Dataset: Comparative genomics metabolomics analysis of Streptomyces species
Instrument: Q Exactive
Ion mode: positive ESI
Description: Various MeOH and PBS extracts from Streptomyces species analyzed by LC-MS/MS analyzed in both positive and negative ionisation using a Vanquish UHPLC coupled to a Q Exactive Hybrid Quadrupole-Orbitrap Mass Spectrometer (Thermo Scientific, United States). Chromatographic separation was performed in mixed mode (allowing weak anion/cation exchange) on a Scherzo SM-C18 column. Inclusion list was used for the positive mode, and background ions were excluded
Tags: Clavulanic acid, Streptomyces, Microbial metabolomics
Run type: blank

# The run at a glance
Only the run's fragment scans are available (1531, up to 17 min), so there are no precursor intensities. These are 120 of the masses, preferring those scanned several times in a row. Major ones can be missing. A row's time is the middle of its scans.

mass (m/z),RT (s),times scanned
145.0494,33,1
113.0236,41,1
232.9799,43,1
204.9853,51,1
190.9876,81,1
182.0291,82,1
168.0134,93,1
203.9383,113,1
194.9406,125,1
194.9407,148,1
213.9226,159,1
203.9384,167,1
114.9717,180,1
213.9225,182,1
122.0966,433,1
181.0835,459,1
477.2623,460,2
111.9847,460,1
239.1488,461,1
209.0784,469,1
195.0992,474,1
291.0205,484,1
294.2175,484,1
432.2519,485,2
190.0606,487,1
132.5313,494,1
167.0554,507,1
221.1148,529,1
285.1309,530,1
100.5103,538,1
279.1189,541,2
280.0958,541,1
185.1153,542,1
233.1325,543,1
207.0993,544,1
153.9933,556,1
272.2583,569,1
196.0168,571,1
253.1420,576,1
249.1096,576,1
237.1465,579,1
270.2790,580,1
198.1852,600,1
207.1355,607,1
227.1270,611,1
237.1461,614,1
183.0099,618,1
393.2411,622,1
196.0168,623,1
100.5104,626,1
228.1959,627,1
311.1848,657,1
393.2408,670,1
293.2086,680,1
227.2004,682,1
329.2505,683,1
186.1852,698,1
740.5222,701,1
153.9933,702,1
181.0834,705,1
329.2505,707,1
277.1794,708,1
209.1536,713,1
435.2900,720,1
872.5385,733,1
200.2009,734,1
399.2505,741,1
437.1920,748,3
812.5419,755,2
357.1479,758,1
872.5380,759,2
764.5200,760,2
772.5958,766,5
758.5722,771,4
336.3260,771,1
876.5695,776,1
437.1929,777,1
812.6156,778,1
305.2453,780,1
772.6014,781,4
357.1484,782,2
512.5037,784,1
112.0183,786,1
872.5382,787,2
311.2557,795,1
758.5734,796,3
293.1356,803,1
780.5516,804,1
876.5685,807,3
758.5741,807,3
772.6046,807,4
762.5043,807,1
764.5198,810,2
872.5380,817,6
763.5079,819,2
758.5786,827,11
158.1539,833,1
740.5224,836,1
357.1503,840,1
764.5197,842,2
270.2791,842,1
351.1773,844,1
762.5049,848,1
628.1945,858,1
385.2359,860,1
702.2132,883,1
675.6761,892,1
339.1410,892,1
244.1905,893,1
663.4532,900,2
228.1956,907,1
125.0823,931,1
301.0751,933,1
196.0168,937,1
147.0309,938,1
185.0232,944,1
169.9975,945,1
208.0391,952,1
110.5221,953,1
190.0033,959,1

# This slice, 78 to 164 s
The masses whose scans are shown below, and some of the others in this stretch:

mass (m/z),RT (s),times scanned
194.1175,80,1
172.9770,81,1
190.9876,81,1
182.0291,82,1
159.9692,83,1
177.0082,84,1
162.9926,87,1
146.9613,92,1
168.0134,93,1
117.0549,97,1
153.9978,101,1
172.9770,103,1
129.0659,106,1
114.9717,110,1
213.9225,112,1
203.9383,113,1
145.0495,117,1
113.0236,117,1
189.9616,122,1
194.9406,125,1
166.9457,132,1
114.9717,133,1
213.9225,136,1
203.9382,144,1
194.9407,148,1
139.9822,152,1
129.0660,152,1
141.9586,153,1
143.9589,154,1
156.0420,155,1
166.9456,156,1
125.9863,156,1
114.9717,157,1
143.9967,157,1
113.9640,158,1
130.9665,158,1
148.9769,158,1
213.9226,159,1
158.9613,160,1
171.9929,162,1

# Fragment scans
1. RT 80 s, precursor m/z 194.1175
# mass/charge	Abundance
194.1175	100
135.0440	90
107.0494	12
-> The ion is C11H16NO2+. Estimated probability 0.99.
Assigned peaks:
- 194.1175 = C11H16NO2+ (precursor)
- 135.0440 = C8H7O2+
- 107.0494 = C7H7O+

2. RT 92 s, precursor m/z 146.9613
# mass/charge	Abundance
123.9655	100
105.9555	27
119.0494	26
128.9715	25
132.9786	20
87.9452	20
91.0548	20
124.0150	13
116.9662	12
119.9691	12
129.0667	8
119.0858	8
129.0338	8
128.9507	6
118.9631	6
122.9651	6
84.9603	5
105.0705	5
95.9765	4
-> Reads as inorganic or metal-containing ion. Estimated probability 0.65.

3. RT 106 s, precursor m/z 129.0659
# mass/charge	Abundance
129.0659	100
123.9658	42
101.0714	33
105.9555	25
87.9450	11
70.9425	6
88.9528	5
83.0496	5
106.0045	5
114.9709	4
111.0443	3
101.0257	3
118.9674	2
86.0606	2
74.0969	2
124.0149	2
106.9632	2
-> The ion is C5H9N2O2+.

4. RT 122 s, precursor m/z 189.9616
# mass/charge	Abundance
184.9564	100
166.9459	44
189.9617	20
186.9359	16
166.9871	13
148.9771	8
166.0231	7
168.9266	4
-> Reads as inorganic or metal-containing ion. Estimated probability 0.80.

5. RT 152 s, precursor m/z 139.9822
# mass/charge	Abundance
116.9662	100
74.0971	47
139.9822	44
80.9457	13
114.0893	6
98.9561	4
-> Reads as inorganic or metal-containing ion. Estimated probability 0.80.

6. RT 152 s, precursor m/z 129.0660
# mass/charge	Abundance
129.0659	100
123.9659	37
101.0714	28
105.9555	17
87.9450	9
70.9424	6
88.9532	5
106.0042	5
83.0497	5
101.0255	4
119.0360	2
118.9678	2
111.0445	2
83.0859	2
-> The ion is C5H9N2O2+.

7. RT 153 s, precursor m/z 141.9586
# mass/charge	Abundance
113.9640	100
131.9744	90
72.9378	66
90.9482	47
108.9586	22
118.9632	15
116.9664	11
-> Reads as inorganic or metal-containing ion. Estimated probability 0.80.

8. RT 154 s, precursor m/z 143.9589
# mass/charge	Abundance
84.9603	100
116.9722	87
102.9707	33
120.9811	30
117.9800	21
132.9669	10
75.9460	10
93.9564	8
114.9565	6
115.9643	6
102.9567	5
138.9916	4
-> Reads as inorganic or metal-containing ion. Estimated probability 0.80.

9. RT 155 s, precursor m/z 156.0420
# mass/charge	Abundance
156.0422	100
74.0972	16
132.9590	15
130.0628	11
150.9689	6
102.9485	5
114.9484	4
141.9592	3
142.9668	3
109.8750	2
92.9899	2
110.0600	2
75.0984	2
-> Tentative composition C8H7NNaO+. Another ion of the same compound would help confirm this.

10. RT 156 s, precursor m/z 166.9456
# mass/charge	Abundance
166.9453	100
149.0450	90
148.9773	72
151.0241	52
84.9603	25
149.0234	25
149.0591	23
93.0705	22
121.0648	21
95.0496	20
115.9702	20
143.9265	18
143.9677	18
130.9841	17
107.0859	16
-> No formula scored well. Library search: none.

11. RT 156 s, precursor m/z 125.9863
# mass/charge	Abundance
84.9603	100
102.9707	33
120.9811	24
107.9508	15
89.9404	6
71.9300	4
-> Reads as inorganic or metal-containing ion. Estimated probability 0.80.

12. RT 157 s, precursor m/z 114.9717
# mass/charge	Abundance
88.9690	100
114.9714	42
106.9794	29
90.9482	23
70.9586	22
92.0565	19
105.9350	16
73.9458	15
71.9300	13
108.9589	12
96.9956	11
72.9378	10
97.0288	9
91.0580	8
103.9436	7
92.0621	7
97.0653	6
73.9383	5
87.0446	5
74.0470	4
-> Reads as iron adduct ion (FeC2H5NO+). Estimated probability 0.97.

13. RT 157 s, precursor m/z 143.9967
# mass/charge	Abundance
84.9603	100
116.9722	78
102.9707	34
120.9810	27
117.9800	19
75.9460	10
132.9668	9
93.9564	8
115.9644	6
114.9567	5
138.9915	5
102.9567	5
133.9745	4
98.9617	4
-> Reads as inorganic or metal-containing ion. Estimated probability 0.80.

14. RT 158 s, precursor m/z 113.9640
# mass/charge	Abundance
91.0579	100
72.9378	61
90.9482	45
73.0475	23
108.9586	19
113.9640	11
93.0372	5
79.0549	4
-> Reads as iron adduct ion (FeC2H4NO+). This scan alone may not settle the call. Estimated probability 0.95.

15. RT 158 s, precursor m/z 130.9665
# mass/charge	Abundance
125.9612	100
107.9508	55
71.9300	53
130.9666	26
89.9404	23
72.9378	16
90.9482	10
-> Reads as inorganic or metal-containing ion. Estimated probability 0.80.

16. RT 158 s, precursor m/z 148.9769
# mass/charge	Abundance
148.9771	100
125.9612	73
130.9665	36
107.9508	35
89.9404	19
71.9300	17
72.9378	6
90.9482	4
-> Reads as inorganic or metal-containing ion. Estimated probability 0.80.

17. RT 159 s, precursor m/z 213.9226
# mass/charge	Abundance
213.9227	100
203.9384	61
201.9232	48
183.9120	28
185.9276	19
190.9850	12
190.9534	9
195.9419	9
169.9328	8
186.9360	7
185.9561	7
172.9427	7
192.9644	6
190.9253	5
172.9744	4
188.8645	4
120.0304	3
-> Reads as inorganic or metal-containing ion. Estimated probability 0.80.

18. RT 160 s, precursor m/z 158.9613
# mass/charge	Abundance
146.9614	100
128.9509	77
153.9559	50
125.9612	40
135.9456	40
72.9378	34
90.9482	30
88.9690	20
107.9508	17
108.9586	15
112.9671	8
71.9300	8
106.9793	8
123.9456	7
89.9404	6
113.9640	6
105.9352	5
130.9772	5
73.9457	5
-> Reads as salt cluster ion. Estimated probability 0.80.

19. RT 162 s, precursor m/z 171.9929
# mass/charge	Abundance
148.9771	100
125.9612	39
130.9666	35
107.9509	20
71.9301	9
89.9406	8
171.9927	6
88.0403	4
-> Reads as inorganic or metal-containing ion. Estimated probability 0.80.

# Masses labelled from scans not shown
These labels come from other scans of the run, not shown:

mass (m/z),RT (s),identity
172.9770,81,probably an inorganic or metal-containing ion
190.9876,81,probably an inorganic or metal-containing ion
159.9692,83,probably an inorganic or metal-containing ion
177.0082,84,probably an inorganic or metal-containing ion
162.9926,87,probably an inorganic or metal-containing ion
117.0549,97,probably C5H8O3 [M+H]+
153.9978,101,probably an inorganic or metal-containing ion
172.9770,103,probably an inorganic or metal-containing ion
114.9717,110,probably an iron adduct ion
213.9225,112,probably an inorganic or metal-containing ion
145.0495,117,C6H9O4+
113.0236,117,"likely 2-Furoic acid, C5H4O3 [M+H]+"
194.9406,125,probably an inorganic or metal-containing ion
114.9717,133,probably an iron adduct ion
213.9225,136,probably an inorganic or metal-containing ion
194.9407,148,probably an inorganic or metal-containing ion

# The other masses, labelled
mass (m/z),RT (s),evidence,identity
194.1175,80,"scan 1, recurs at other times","C11H16NO2+ (perhaps background, or a peak's tail)"
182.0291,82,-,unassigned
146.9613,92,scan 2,probably an inorganic or metal-containing ion
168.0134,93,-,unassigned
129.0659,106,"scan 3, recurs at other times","probably C5H9N2O2+ (perhaps background, or a peak's tail)"
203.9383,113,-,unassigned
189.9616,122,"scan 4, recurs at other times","probably an inorganic or metal-containing ion (perhaps background, or a peak's tail)"
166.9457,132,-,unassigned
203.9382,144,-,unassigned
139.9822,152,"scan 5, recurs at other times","probably an inorganic or metal-containing ion (perhaps background, or a peak's tail)"
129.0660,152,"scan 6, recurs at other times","probably C5H9N2O2+ (perhaps background, or a peak's tail)"
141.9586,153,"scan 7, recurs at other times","probably an inorganic or metal-containing ion (perhaps background, or a peak's tail)"
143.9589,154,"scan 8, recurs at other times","probably an inorganic or metal-containing ion (perhaps background, or a peak's tail)"
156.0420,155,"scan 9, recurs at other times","tentatively C8H7NNaO+ (perhaps background, or a peak's tail)"
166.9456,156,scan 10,unassigned
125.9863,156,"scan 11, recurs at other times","probably an inorganic or metal-containing ion (perhaps background, or a peak's tail)"
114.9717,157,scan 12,probably an iron adduct ion
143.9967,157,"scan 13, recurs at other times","probably an inorganic or metal-containing ion (perhaps background, or a peak's tail)"
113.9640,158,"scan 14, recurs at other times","probably an iron adduct ion (perhaps background, or a peak's tail)"
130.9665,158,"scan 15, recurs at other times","probably an inorganic or metal-containing ion (perhaps background, or a peak's tail)"
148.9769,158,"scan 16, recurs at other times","probably an inorganic or metal-containing ion (perhaps background, or a peak's tail)"
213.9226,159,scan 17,probably an inorganic or metal-containing ion
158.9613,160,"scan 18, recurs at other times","probably a salt cluster ion (perhaps background, or a peak's tail)"
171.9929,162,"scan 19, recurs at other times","probably an inorganic or metal-containing ion (perhaps background, or a peak's tail)"